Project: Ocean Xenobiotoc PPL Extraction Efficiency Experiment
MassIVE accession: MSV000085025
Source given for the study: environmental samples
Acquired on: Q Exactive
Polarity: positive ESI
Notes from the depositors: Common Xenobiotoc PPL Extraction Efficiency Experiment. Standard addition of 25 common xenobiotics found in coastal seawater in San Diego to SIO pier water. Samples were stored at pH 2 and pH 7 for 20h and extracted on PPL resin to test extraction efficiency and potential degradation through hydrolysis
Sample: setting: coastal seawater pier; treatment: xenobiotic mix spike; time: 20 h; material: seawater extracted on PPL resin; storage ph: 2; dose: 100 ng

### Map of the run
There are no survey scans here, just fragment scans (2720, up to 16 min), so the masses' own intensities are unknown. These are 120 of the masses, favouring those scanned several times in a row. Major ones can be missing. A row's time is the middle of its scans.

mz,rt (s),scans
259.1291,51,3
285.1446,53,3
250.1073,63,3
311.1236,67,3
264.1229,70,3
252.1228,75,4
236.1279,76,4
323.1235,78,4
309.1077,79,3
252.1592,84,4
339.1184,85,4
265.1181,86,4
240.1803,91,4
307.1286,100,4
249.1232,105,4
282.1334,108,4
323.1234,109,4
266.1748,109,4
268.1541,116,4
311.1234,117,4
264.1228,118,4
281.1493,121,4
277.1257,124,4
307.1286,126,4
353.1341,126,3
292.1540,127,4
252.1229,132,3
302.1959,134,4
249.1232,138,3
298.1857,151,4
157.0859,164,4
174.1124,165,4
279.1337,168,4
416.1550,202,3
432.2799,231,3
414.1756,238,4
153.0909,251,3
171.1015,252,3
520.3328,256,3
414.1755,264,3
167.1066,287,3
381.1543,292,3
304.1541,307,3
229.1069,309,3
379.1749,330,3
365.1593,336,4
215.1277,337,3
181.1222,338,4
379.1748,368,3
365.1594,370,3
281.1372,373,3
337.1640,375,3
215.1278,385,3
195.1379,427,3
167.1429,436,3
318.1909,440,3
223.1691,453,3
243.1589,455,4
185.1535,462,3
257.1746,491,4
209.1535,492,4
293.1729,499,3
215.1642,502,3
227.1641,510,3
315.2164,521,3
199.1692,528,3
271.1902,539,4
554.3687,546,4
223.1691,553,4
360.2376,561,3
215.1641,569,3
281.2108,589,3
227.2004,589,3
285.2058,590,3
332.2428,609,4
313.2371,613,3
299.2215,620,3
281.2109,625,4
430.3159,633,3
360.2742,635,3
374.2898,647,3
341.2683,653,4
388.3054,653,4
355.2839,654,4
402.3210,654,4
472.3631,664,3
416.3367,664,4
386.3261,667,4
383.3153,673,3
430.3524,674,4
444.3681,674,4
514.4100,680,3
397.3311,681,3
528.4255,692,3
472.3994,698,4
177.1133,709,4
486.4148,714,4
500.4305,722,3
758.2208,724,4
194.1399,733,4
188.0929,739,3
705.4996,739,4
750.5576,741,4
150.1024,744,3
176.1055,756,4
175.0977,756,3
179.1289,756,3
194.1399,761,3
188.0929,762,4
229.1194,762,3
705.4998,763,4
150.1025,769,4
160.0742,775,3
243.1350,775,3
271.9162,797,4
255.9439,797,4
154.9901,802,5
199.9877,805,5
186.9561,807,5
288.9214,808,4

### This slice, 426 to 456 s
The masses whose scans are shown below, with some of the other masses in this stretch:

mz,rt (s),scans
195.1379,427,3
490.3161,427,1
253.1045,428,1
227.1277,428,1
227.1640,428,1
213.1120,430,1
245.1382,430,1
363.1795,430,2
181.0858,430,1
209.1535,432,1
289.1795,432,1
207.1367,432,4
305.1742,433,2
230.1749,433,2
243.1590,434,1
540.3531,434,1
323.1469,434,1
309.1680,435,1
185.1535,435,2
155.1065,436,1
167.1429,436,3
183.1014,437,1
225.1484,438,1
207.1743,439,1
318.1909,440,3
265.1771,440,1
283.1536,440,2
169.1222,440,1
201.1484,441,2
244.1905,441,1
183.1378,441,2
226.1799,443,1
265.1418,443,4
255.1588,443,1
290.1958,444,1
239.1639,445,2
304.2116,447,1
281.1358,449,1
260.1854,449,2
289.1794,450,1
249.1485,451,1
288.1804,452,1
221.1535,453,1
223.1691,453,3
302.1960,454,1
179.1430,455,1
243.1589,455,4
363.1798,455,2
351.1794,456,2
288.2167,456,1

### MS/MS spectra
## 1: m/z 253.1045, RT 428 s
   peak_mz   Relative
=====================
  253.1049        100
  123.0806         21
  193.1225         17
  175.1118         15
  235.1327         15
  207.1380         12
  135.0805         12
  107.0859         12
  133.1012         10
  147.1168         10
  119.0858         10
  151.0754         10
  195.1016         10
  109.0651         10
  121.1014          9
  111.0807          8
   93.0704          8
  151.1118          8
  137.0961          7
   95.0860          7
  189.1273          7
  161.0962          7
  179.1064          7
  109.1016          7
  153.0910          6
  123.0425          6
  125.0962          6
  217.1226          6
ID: Tentative composition C11H18NaO5+.
Annotated peaks:
  m/z 93.0704 C7H9+
  m/z 95.0860 C7H11+
  m/z 107.0859 C8H11+
  m/z 109.0651 C7H9O+
  m/z 109.1016 C8H13+
  m/z 111.0807 C7H11O+
  m/z 119.0858 C9H11+
  m/z 123.0425 C5H8NaO2+
  m/z 125.0962 C8H13O+
  m/z 135.0805 C9H11O+
  m/z 137.0961 C9H13O+
  m/z 151.0754 C9H11O2+
  m/z 151.1118 C10H15O+
  m/z 153.0910 C9H13O2+
  m/z 161.0962 C11H13O+
  m/z 179.1064 C11H15O2+
  m/z 195.1016 C11H15O3+
  m/z 253.1049 C11H18NaO5+ precursor

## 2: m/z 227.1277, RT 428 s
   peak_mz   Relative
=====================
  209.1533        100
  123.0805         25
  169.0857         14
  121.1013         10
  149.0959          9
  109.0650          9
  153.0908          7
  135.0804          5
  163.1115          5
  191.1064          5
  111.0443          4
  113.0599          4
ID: Ion C12H19O4+, likely [M+H]+ of C12H18O4; structure open. Much of the strong signal is not assigned to this ion.

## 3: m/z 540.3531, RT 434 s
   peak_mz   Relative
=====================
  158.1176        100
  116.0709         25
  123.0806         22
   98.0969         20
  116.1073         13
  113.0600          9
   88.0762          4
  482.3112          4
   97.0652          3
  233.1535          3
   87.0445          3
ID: Ion C29H50NO8+, likely [M+H]+ of C29H49NO8; structure open.
Annotated peaks:
  m/z 88.0762 C4H10NO+
  m/z 98.0969 C6H12N+
  m/z 113.0600 C6H9O2+
  m/z 116.0709 C5H10NO2+
  m/z 116.1073 C6H14NO+
  m/z 158.1176 C8H16NO2+
Possible structures (probability):
  Erythralosamine, CCC1OC(=O)C(C)C(O)C(C)C(OC2OC(C)CC(N(C)C)C2O)C2(C)CC(C)C3(OC1(C)C=C3C)O2 as [M+H]+: 0.14
  CCC1OC(=O)C(C)C(=O)C(C)C(OC2OC(C)CC(N(C)C)C2O)C(C)CC(C)C(=O)C(C)=CC1(C)O as [M+H]+: 0.12
  CCC(O)C(C)(O)C1OC(=O)C(C)C(O)C(C)C(OC2OC(C)CC(N(C)C)C2O)C2(C)CC(C)=C(O2)C1C as [M+H-H2O]+: 0.07
  other: 0.67

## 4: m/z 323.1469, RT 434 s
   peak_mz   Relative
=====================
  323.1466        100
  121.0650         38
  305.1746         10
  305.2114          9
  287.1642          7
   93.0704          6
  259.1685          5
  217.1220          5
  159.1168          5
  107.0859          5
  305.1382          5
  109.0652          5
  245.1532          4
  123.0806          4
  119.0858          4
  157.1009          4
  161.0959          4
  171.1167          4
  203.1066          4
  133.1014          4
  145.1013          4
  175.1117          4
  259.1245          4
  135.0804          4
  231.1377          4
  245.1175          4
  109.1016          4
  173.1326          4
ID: Tentative composition C15H24NaO6+. This ion alone may not settle the call.
Annotated peaks:
  m/z 93.0704 C7H9+
  m/z 107.0859 C8H11+
  m/z 109.0652 C7H9O+
  m/z 109.1016 C8H13+
  m/z 119.0858 C9H11+
  m/z 121.0650 C8H9O+
  m/z 135.0804 C9H11O+
  m/z 145.1013 C11H13+
  m/z 157.1009 C12H13+
  m/z 159.1168 C12H15+
  m/z 161.0959 C11H13O+
  m/z 171.1167 C13H15+
  m/z 173.1326 C13H17+
  m/z 175.1117 C12H15O+
  m/z 203.1066 C13H15O2+
  m/z 217.1220 C14H17O2+
  m/z 231.1377 C15H19O2+
  m/z 245.1175 C15H17O3+
  m/z 323.1466 C15H24NaO6+ precursor

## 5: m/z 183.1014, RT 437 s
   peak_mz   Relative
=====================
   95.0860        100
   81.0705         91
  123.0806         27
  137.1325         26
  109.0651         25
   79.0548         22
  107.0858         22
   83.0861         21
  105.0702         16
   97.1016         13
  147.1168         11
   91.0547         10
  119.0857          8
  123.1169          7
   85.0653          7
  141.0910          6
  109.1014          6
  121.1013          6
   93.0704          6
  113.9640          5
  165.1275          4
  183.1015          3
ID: Composition C10H15O3+; not identified further.
Annotated peaks:
  m/z 79.0548 C6H7+
  m/z 81.0705 C6H9+
  m/z 83.0861 C6H11+
  m/z 85.0653 C5H9O+
  m/z 91.0547 C7H7+
  m/z 93.0704 C7H9+
  m/z 95.0860 C7H11+
  m/z 97.1016 C7H13+
  m/z 105.0702 C8H9+
  m/z 107.0858 C8H11+
  m/z 109.0651 C7H9O+
  m/z 109.1014 C8H13+
  m/z 119.0857 C9H11+
  m/z 141.0910 C8H13O2+
  m/z 183.1015 C10H15O3+ precursor

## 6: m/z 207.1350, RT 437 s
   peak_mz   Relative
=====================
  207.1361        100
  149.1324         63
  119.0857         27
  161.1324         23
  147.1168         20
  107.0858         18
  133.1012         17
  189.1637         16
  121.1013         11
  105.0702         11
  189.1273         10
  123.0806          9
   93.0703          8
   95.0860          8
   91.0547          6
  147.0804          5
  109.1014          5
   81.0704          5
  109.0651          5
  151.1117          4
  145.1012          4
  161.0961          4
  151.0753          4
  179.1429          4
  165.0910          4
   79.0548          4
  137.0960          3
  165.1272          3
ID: Ion C11H20NaO2+, likely [M+Na]+ of C11H20O2; structure open. This ion alone may not settle the call.
Annotated peaks:
  m/z 79.0548 C6H7+
  m/z 81.0704 C6H9+
  m/z 91.0547 C7H7+
  m/z 93.0703 C7H9+
  m/z 95.0860 C7H11+
  m/z 105.0702 C8H9+
  m/z 107.0858 C8H11+
  m/z 109.0651 C7H9O+
  m/z 109.1014 C8H13+
  m/z 119.0857 C9H11+
  m/z 137.0960 C9H13O+
  m/z 147.1168 C11H15+
  m/z 149.1324 C11H17+
  m/z 151.1117 C10H15O+
  m/z 165.1272 C11H17O+
  m/z 207.1361 C11H20NaO2+ precursor

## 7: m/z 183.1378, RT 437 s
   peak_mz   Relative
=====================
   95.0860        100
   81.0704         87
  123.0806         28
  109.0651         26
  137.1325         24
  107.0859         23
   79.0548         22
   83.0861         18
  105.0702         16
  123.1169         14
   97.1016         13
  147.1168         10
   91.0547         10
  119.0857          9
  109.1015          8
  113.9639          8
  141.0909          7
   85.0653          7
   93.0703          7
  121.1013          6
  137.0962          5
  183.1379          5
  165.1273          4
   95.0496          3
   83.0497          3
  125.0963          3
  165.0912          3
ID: Composition C11H19O2+; not identified further.
Annotated peaks:
  m/z 79.0548 C6H7+
  m/z 81.0704 C6H9+
  m/z 83.0861 C6H11+
  m/z 85.0653 C5H9O+
  m/z 91.0547 C7H7+
  m/z 93.0703 C7H9+
  m/z 95.0860 C7H11+
  m/z 97.1016 C7H13+
  m/z 105.0702 C8H9+
  m/z 107.0859 C8H11+
  m/z 109.0651 C7H9O+
  m/z 109.1015 C8H13+
  m/z 119.0857 C9H11+
  m/z 123.1169 C9H15+
  m/z 137.0962 C9H13O+
  m/z 137.1325 C10H17+
  m/z 141.0909 C8H13O2+
  m/z 147.1168 C11H15+
  m/z 183.1379 C11H19O2+ precursor

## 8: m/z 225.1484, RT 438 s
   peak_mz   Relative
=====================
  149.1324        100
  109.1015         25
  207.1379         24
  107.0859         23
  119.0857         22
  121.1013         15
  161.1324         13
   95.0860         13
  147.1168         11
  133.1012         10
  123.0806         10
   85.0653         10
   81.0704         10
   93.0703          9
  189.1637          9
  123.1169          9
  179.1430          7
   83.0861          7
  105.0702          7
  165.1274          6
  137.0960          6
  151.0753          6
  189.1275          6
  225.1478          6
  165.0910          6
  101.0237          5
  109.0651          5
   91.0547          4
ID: Composition C13H21O3+; not identified further.
Annotated peaks:
  m/z 81.0704 C6H9+
  m/z 83.0861 C6H11+
  m/z 85.0653 C5H9O+
  m/z 91.0547 C7H7+
  m/z 93.0703 C7H9+
  m/z 95.0860 C7H11+
  m/z 101.0237 C4H5O3+
  m/z 105.0702 C8H9+
  m/z 107.0859 C8H11+
  m/z 109.0651 C7H9O+
  m/z 109.1015 C8H13+
  m/z 119.0857 C9H11+
  m/z 123.1169 C9H15+
  m/z 137.0960 C9H13O+
  m/z 147.1168 C11H15+
  m/z 149.1324 C11H17+
  m/z 151.0753 C9H11O2+
  m/z 161.1324 C12H17+
  m/z 165.0910 C10H13O2+
  m/z 165.1274 C11H17O+
  m/z 179.1430 C12H19O+
  m/z 189.1275 C13H17O+
  m/z 207.1379 C13H19O2+
  m/z 225.1478 C13H21O3+ precursor

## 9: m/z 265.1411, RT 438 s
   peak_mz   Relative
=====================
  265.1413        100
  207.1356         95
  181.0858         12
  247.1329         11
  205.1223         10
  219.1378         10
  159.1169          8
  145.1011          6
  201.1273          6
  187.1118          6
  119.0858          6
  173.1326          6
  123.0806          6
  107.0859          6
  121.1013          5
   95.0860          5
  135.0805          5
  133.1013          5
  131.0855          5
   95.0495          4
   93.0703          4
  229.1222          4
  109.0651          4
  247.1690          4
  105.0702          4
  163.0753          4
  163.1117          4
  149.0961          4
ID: Ion C13H22NaO4+, likely [M+Na]+ of C13H22O4; structure open. This ion alone may not settle the call.
Annotated peaks:
  m/z 93.0703 C7H9+
  m/z 95.0495 C6H7O+
  m/z 95.0860 C7H11+
  m/z 105.0702 C8H9+
  m/z 107.0859 C8H11+
  m/z 109.0651 C7H9O+
  m/z 119.0858 C9H11+
  m/z 131.0855 C10H11+
  m/z 135.0805 C9H11O+
  m/z 145.1011 C11H13+
  m/z 149.0961 C10H13O+
  m/z 159.1169 C12H15+
  m/z 163.0753 C10H11O2+
  m/z 163.1117 C11H15O+
  m/z 173.1326 C13H17+
  m/z 181.0858 C10H13O3+
  m/z 187.1118 C13H15O+
  m/z 205.1223 C13H17O2+
  m/z 207.1356 C11H20NaO2+
  m/z 265.1413 C13H22NaO4+ precursor

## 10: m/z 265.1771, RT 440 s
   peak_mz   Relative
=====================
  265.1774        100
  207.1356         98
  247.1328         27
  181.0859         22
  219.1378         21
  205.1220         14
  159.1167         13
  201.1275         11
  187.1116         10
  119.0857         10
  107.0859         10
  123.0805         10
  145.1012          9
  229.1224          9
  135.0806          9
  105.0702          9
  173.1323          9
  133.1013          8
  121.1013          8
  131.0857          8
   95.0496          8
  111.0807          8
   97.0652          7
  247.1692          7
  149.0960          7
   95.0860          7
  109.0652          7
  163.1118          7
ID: Tentative composition C14H26NaO3+.
Annotated peaks:
  m/z 95.0496 C6H7O+
  m/z 95.0860 C7H11+
  m/z 97.0652 C6H9O+
  m/z 105.0702 C8H9+
  m/z 107.0859 C8H11+
  m/z 109.0652 C7H9O+
  m/z 111.0807 C7H11O+
  m/z 119.0857 C9H11+
  m/z 131.0857 C10H11+
  m/z 135.0806 C9H11O+
  m/z 145.1012 C11H13+
  m/z 159.1167 C12H15+
  m/z 163.1118 C11H15O+
  m/z 173.1323 C13H17+
  m/z 207.1356 C11H20NaO2+
  m/z 265.1774 C14H26NaO3+ precursor

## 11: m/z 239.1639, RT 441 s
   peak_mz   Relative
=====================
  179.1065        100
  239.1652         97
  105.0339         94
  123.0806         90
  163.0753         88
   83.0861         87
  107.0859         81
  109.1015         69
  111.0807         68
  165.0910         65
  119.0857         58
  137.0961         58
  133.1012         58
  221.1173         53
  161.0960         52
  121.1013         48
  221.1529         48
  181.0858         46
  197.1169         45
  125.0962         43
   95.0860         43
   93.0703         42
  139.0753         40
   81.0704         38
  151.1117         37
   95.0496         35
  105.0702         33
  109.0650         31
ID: Ion C14H23O3+, likely [M+H]+ of C14H22O3; structure open.
Annotated peaks:
  m/z 81.0704 C6H9+
  m/z 83.0861 C6H11+
  m/z 93.0703 C7H9+
  m/z 95.0496 C6H7O+
  m/z 95.0860 C7H11+
  m/z 105.0339 C7H5O+
  m/z 105.0702 C8H9+
  m/z 107.0859 C8H11+
  m/z 109.0650 C7H9O+
  m/z 109.1015 C8H13+
  m/z 111.0807 C7H11O+
  m/z 119.0857 C9H11+
  m/z 125.0962 C8H13O+
  m/z 137.0961 C9H13O+
  m/z 139.0753 C8H11O2+
  m/z 151.1117 C10H15O+
  m/z 161.0960 C11H13O+
  m/z 165.0910 C10H13O2+
  m/z 179.1065 C11H15O2+
  m/z 181.0858 C10H13O3+
  m/z 197.1169 C11H17O3+
  m/z 239.1652 C14H23O3+ precursor

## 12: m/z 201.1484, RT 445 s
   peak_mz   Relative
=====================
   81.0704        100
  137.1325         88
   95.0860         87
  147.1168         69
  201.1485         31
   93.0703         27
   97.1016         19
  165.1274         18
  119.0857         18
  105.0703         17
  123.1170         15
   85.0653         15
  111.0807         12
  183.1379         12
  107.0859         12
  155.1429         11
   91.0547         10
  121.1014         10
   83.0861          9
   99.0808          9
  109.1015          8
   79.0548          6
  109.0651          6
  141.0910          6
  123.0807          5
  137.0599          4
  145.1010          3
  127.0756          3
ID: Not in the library, but it fragments like FA 12:2;O2 offset by -27.9949 = -CO. So [M+H]+ of C11H20O3. The link is tentative.
Annotated peaks:
  m/z 79.0548 C6H7+
  m/z 81.0704 C6H9+
  m/z 83.0861 C6H11+
  m/z 85.0653 C5H9O+
  m/z 91.0547 C7H7+
  m/z 93.0703 C7H9+
  m/z 95.0860 C7H11+
  m/z 99.0808 C6H11O+
  m/z 105.0703 C8H9+
  m/z 107.0859 C8H11+
  m/z 109.0651 C7H9O+
  m/z 109.1015 C8H13+
  m/z 119.0857 C9H11+
  m/z 123.1170 C9H15+
  m/z 127.0756 C7H11O2+
  m/z 137.1325 C10H17+
  m/z 141.0910 C8H13O2+
  m/z 147.1168 C11H15+
  m/z 155.1429 C10H19O+
  m/z 165.1274 C11H17O+
  m/z 183.1379 C11H19O2+
  m/z 201.1485 C11H21O3+ precursor

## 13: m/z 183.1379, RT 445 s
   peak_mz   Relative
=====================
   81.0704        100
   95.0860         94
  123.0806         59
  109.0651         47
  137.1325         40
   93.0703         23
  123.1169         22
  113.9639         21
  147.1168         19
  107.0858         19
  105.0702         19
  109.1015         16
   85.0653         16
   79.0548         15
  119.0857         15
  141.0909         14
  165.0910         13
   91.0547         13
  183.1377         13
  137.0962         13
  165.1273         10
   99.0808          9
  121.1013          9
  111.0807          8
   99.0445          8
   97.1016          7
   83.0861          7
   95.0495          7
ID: Appears at about the same time as scan 12, and together they fit one molecule, C11H20O3, as [M+H]+ there and [M+H-H2O]+ here. That would make the ion C11H19O2+.
Annotated peaks:
  m/z 79.0548 C6H7+
  m/z 81.0704 C6H9+
  m/z 83.0861 C6H11+
  m/z 85.0653 C5H9O+
  m/z 91.0547 C7H7+
  m/z 93.0703 C7H9+
  m/z 95.0495 C6H7O+
  m/z 95.0860 C7H11+
  m/z 97.1016 C7H13+
  m/z 99.0445 C5H7O2+
  m/z 99.0808 C6H11O+
  m/z 105.0702 C8H9+
  m/z 107.0858 C8H11+
  m/z 109.0651 C7H9O+
  m/z 109.1015 C8H13+
  m/z 111.0807 C7H11O+
  m/z 119.0857 C9H11+
  m/z 123.1169 C9H15+
  m/z 137.0962 C9H13O+
  m/z 137.1325 C10H17+
  m/z 141.0909 C8H13O2+
  m/z 147.1168 C11H15+
  m/z 165.1273 C11H17O+
  m/z 183.1377 C11H19O2+ precursor

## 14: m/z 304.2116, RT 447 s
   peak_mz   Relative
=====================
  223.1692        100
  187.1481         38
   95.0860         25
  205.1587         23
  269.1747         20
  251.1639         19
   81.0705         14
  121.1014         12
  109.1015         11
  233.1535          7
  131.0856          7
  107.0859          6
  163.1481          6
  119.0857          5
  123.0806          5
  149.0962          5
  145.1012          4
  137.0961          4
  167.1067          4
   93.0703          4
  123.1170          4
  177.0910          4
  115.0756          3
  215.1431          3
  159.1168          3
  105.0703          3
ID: Ion C15H30NO5+, likely [M+NH4]+ of C15H26O5; structure open.
Annotated peaks:
  m/z 81.0705 C6H9+
  m/z 93.0703 C7H9+
  m/z 95.0860 C7H11+
  m/z 107.0859 C8H11+
  m/z 109.1015 C8H13+
  m/z 119.0857 C9H11+
  m/z 131.0856 C10H11+
  m/z 137.0961 C9H13O+
  m/z 145.1012 C11H13+
  m/z 149.0962 C10H13O+
  m/z 163.1481 C12H19+
  m/z 167.1067 C10H15O2+
  m/z 187.1481 C14H19+
  m/z 205.1587 C14H21O+
  m/z 223.1692 C14H23O2+
  m/z 233.1535 C15H21O2+
  m/z 251.1639 C15H23O3+
  m/z 269.1747 C15H25O4+

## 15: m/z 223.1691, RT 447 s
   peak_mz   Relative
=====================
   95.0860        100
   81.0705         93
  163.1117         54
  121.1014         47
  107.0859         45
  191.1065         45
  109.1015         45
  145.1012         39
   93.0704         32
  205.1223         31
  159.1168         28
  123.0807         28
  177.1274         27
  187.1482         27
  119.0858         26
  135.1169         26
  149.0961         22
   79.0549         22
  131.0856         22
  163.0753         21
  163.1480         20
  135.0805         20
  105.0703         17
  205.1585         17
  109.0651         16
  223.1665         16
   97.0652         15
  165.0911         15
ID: Composition C14H23O2+; not identified further.
Annotated peaks:
  m/z 79.0549 C6H7+
  m/z 81.0705 C6H9+
  m/z 93.0704 C7H9+
  m/z 95.0860 C7H11+
  m/z 97.0652 C6H9O+
  m/z 105.0703 C8H9+
  m/z 107.0859 C8H11+
  m/z 109.0651 C7H9O+
  m/z 109.1015 C8H13+
  m/z 119.0858 C9H11+
  m/z 135.0805 C9H11O+
  m/z 135.1169 C10H15+
  m/z 145.1012 C11H13+
  m/z 149.0961 C10H13O+
  m/z 159.1168 C12H15+
  m/z 163.1117 C11H15O+
  m/z 163.1480 C12H19+
  m/z 165.0911 C10H13O2+
  m/z 177.1274 C12H17O+
  m/z 187.1482 C14H19+
  m/z 205.1585 C14H21O+

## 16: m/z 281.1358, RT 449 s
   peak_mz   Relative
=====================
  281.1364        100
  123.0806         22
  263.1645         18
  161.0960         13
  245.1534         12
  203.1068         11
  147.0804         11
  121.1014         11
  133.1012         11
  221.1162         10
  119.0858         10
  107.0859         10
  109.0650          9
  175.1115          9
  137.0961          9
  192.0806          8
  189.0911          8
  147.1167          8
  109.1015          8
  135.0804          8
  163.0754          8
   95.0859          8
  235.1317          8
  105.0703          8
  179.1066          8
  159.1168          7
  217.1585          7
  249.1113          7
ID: Composition C13H22NaO5+; not identified further. This ion alone may not settle the call.
Annotated peaks:
  m/z 95.0859 C7H11+
  m/z 105.0703 C8H9+
  m/z 107.0859 C8H11+
  m/z 109.0650 C7H9O+
  m/z 109.1015 C8H13+
  m/z 119.0858 C9H11+
  m/z 135.0804 C9H11O+
  m/z 137.0961 C9H13O+
  m/z 147.0804 C10H11O+
  m/z 147.1167 C11H15+
  m/z 159.1168 C12H15+
  m/z 161.0960 C11H13O+
  m/z 163.0754 C10H11O2+
  m/z 175.1115 C12H15O+
  m/z 179.1066 C11H15O2+
  m/z 189.0911 C12H13O2+
  m/z 203.1068 C13H15O2+
  m/z 221.1162 C11H18NaO3+
  m/z 235.1317 C12H20NaO3+
  m/z 281.1364 C13H22NaO5+ precursor

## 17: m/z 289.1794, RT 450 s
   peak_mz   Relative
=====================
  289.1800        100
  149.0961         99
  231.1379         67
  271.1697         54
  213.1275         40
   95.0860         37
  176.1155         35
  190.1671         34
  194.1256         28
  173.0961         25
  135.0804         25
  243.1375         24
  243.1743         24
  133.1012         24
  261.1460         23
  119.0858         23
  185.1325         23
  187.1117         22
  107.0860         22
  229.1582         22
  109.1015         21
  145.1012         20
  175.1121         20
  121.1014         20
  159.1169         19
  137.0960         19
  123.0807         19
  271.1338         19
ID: Composition C18H25O3+; not identified further.
Annotated peaks:
  m/z 95.0860 C7H11+
  m/z 107.0860 C8H11+
  m/z 109.1015 C8H13+
  m/z 119.0858 C9H11+
  m/z 135.0804 C9H11O+
  m/z 137.0960 C9H13O+
  m/z 145.1012 C11H13+
  m/z 149.0961 C10H13O+
  m/z 159.1169 C12H15+
  m/z 173.0961 C12H13O+
  m/z 175.1121 C12H15O+
  m/z 185.1325 C14H17+
  m/z 187.1117 C13H15O+
  m/z 213.1275 C15H17O+
  m/z 229.1582 C16H21O+
  m/z 231.1379 C15H19O2+
  m/z 243.1743 C17H23O+
  m/z 271.1697 C18H23O2+
  m/z 289.1800 C18H25O3+ precursor

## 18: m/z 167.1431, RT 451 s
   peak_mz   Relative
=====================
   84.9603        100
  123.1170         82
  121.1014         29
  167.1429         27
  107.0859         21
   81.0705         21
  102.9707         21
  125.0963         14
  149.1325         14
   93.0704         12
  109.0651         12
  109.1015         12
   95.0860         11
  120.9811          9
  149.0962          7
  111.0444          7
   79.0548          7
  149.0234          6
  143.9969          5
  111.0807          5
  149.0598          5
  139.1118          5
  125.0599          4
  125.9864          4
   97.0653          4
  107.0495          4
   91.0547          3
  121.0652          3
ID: Composition C11H19O+; not identified further.
Annotated peaks:
  m/z 79.0548 C6H7+
  m/z 81.0705 C6H9+
  m/z 93.0704 C7H9+
  m/z 95.0860 C7H11+
  m/z 107.0859 C8H11+
  m/z 109.0651 C7H9O+
  m/z 109.1015 C8H13+
  m/z 111.0807 C7H11O+
  m/z 123.1170 C9H15+
  m/z 125.0963 C8H13O+
  m/z 139.1118 C9H15O+
  m/z 149.1325 C11H17+
  m/z 167.1429 C11H19O+ precursor
Possible structures for C11H18O [M+H]+ (probability):
  2,6,6-Trimethyl-1-cyclohexene-1-acetaldehyde, CC1=C(CC=O)C(C)(C)CCC1: 0.24
  other: 0.76

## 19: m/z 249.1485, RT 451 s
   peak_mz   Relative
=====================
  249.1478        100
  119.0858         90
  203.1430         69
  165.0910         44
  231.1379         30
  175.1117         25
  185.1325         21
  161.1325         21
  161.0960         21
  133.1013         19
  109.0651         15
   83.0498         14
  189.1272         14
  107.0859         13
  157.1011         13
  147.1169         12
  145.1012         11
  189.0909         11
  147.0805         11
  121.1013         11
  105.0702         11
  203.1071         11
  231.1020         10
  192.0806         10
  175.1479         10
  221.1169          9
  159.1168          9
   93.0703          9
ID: Ion C15H21O3+, likely [M+H]+ of C15H20O3; structure open.
Annotated peaks:
  m/z 83.0498 C5H7O+
  m/z 93.0703 C7H9+
  m/z 105.0702 C8H9+
  m/z 107.0859 C8H11+
  m/z 109.0651 C7H9O+
  m/z 119.0858 C9H11+
  m/z 145.1012 C11H13+
  m/z 147.0805 C10H11O+
  m/z 147.1169 C11H15+
  m/z 157.1011 C12H13+
  m/z 159.1168 C12H15+
  m/z 161.0960 C11H13O+
  m/z 161.1325 C12H17+
  m/z 165.0910 C10H13O2+
  m/z 175.1117 C12H15O+
  m/z 175.1479 C13H19+
  m/z 185.1325 C14H17+
  m/z 189.0909 C12H13O2+
  m/z 189.1272 C13H17O+
  m/z 203.1071 C13H15O2+
  m/z 203.1430 C14H19O+
  m/z 221.1169 C13H17O3+
  m/z 231.1379 C15H19O2+
  m/z 249.1478 C15H21O3+ precursor

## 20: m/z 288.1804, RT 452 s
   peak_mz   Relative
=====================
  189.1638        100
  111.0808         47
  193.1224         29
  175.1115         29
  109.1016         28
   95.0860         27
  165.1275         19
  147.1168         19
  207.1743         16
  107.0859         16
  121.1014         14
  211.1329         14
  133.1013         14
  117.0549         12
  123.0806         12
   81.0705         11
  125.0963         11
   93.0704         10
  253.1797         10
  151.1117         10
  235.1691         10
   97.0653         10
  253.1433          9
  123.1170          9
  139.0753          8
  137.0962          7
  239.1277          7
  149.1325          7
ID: Tentative composition C14H26NO5+.
Annotated peaks:
  m/z 81.0705 C6H9+
  m/z 93.0704 C7H9+
  m/z 95.0860 C7H11+
  m/z 97.0653 C6H9O+
  m/z 107.0859 C8H11+
  m/z 109.1016 C8H13+
  m/z 111.0808 C7H11O+
  m/z 117.0549 C5H9O3+
  m/z 123.1170 C9H15+
  m/z 125.0963 C8H13O+
  m/z 137.0962 C9H13O+
  m/z 139.0753 C8H11O2+
  m/z 147.1168 C11H15+
  m/z 149.1325 C11H17+
  m/z 151.1117 C10H15O+
  m/z 165.1275 C11H17O+
  m/z 175.1115 C12H15O+
  m/z 193.1224 C12H17O2+
  m/z 211.1329 C12H19O3+
  m/z 239.1277 C13H19O4+
  m/z 253.1433 C14H21O4+
Possible structures for C14H22O5 [M+NH4]+ (probability):
  CC(=O)OC1CCC2(C)OC(=O)CCC2OC1(C)C: 0.09
  CC(=O)OCC=C(C)C1OC(=O)C(C)(C)C(O)C1C: 0.03
  other: 0.88

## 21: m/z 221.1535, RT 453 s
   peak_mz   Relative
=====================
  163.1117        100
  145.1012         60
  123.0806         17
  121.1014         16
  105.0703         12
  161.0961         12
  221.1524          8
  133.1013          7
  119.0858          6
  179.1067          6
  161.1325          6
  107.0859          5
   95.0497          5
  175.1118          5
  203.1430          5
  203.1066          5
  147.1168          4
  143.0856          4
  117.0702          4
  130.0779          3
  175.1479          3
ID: Composition C14H21O2+; not identified further.
Annotated peaks:
  m/z 95.0497 C6H7O+
  m/z 105.0703 C8H9+
  m/z 107.0859 C8H11+
  m/z 119.0858 C9H11+
  m/z 145.1012 C11H13+
  m/z 147.1168 C11H15+
  m/z 161.0961 C11H13O+
  m/z 161.1325 C12H17+
  m/z 163.1117 C11H15O+
  m/z 175.1118 C12H15O+
  m/z 179.1067 C11H15O2+
  m/z 203.1430 C14H19O+
  m/z 221.1524 C14H21O2+ precursor

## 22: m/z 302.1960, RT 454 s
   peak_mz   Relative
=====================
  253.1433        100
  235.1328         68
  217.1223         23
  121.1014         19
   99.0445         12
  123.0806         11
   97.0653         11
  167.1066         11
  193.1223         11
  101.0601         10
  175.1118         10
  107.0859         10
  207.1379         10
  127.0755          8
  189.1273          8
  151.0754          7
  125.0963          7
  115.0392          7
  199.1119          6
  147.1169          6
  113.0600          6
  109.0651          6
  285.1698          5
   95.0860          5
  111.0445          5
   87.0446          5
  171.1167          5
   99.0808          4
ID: Composition C15H28NO5+; not identified further.
Annotated peaks:
  m/z 87.0446 C4H7O2+
  m/z 95.0860 C7H11+
  m/z 97.0653 C6H9O+
  m/z 99.0445 C5H7O2+
  m/z 99.0808 C6H11O+
  m/z 101.0601 C5H9O2+
  m/z 107.0859 C8H11+
  m/z 109.0651 C7H9O+
  m/z 111.0445 C6H7O2+
  m/z 113.0600 C6H9O2+
  m/z 115.0392 C5H7O3+
  m/z 125.0963 C8H13O+
  m/z 127.0755 C7H11O2+
  m/z 147.1169 C11H15+
  m/z 151.0754 C9H11O2+
  m/z 167.1066 C10H15O2+
  m/z 171.1167 C13H15+
  m/z 175.1118 C12H15O+
  m/z 189.1273 C13H17O+
  m/z 193.1223 C12H17O2+
  m/z 199.1119 C14H15O+
  m/z 207.1379 C13H19O2+
  m/z 217.1223 C14H17O2+
  m/z 235.1328 C14H19O3+
  m/z 253.1433 C14H21O4+
  m/z 285.1698 C15H25O5+

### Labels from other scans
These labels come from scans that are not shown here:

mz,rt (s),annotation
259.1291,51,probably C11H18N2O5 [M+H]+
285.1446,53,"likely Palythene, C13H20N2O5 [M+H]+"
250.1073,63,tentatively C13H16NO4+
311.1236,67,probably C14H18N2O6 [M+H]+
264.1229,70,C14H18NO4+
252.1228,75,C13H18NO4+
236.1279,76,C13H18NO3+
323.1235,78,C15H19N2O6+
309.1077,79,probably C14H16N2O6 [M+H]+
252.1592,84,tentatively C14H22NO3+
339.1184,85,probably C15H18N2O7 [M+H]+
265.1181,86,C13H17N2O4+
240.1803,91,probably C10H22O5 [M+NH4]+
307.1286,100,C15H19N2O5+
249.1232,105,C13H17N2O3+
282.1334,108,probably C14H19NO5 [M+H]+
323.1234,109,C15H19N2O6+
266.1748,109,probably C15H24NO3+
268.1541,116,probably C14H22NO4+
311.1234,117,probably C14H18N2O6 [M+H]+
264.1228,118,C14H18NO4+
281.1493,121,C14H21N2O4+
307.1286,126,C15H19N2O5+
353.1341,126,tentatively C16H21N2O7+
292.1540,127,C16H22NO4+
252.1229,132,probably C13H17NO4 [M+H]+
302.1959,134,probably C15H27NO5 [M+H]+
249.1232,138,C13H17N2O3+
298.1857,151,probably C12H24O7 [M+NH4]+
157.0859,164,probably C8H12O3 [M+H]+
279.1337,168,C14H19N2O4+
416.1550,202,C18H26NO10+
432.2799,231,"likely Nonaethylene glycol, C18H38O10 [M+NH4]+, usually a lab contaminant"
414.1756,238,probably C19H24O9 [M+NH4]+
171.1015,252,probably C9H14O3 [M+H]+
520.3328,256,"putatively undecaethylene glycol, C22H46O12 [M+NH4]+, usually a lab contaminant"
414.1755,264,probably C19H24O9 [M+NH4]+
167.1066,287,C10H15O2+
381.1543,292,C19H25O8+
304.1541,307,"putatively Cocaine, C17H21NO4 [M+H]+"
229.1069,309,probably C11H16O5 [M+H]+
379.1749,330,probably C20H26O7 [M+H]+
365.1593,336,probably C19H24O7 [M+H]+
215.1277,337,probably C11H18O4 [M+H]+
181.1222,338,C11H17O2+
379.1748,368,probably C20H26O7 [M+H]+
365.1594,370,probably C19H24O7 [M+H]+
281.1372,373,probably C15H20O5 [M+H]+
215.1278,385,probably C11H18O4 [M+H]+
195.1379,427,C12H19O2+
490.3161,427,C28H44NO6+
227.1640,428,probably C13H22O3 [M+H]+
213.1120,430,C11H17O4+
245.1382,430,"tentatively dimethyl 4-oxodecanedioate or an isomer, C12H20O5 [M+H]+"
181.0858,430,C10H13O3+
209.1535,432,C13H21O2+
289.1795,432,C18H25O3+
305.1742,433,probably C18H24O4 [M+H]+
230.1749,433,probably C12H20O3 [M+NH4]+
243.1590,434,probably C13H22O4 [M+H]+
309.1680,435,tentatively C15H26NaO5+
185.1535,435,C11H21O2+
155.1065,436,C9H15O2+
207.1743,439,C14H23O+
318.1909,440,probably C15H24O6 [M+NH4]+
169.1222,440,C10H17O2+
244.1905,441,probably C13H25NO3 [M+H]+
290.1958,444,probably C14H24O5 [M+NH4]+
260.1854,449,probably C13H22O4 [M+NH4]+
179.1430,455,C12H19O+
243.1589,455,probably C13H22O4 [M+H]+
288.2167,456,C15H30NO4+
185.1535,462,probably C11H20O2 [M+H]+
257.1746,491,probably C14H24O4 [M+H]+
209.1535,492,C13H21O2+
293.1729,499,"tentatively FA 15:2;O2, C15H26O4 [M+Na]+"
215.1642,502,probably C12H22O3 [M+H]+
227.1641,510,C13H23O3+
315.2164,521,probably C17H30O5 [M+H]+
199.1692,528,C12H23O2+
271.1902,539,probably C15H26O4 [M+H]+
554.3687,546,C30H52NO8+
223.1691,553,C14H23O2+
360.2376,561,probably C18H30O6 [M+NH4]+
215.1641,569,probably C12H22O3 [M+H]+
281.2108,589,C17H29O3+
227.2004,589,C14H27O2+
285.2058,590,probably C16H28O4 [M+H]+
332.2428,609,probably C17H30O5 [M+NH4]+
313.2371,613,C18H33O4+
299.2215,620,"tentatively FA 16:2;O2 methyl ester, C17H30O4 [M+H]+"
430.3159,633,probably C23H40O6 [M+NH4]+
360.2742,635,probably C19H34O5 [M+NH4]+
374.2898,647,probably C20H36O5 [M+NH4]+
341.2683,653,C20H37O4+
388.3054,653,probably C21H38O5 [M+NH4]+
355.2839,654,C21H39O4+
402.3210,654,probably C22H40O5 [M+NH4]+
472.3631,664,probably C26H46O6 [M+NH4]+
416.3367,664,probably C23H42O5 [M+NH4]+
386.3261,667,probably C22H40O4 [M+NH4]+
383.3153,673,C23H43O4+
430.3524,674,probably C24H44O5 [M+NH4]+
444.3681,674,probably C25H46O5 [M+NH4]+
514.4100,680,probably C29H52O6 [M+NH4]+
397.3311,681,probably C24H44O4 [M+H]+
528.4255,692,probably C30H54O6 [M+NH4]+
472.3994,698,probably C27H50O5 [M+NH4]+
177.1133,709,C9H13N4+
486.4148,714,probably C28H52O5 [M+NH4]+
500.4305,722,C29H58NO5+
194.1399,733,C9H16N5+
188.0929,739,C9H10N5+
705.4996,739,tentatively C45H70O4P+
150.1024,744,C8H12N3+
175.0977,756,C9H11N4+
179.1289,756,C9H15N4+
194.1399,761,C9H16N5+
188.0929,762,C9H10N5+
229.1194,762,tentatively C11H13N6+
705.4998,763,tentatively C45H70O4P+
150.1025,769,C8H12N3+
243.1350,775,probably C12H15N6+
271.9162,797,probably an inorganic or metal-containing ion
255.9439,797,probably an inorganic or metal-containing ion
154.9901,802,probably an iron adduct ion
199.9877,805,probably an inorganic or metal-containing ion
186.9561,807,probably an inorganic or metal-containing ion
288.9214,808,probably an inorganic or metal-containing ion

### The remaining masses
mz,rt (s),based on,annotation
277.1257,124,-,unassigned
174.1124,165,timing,probably [M+NH4]+ of the molecule that gives 157.0859 (C8H12O3)
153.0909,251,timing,probably [M+H-H2O]+ of the molecule that gives 171.1015 (C9H14O3)
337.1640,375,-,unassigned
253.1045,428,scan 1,tentatively C11H18NaO5+
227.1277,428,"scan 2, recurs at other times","probably C12H18O4 [M+H]+ (the spectrum may be mixed) (perhaps background, or a peak's tail)"
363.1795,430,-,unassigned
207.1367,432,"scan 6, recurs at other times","probably C11H20O2 [M+Na]+ (perhaps background, or a peak's tail)"
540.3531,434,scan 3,probably C29H49NO8 [M+H]+
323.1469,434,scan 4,tentatively C15H24NaO6+
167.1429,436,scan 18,C11H19O+
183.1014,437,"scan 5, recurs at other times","C10H15O3+ (perhaps background, or a peak's tail)"
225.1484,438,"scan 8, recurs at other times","C13H21O3+ (perhaps background, or a peak's tail)"
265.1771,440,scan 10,tentatively C14H26NaO3+
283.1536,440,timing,probably [M+H-H2O]+ of the molecule that gives 318.1909 (C15H24O6)
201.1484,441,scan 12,probably C11H20O3 [M+H]+
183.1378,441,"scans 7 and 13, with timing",probably [M+H-H2O]+ of the molecule that gives 201.1484 (C11H20O3)
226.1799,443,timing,probably [M+H-H2O]+ of the molecule that gives 244.1905 (C13H25NO3)
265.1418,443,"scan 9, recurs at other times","probably C13H22O4 [M+Na]+ (perhaps background, or a peak's tail)"
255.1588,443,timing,probably [M+H-H2O]+ of the molecule that gives 290.1958 (C14H24O5)
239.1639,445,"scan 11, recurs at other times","probably C14H22O3 [M+H]+ (perhaps background, or a peak's tail)"
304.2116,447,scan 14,probably C15H26O5 [M+NH4]+
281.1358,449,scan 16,probably C13H22NaO5+
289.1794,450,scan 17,C18H25O3+
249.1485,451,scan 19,probably C15H20O3 [M+H]+
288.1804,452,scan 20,tentatively C14H26NO5+
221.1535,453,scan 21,C14H21O2+
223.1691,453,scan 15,C14H23O2+
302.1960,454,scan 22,C15H28NO5+
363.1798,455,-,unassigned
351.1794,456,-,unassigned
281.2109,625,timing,probably [M+H-H2O]+ of the molecule that gives 299.2215 (tentatively FA 16:2;O2 methyl ester)
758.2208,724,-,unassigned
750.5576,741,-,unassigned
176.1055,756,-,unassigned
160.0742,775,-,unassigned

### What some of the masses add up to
- At 164 s, 2 masses probably come from one molecule, C8H12O3: 157.0859 [M+H]+ and 174.1124 [M+NH4]+.
- At 252 s, 2 masses probably come from one molecule, C9H14O3: 171.1015 [M+H]+ and 153.0909 [M+H-H2O]+.
- At 440 s, 2 masses probably come from one molecule, C15H24O6: 318.1909 [M+NH4]+ and 283.1536 [M+H-H2O]+.
- At 441 s, 2 masses probably come from one molecule, C11H20O3: 201.1484 [M+H]+ and 183.1378 [M+H-H2O]+.
- At 441 s, 2 masses probably come from one molecule, C13H25NO3: 244.1905 [M+H]+ and 226.1799 [M+H-H2O]+.
- At 444 s, 2 masses probably come from one molecule, C14H24O5: 290.1958 [M+NH4]+ and 255.1588 [M+H-H2O]+.
- At 620 s, 2 masses probably come from one molecule, tentatively FA 16:2;O2 methyl ester (C17H30O4): 299.2215 [M+H]+ and 281.2109 [M+H-H2O]+.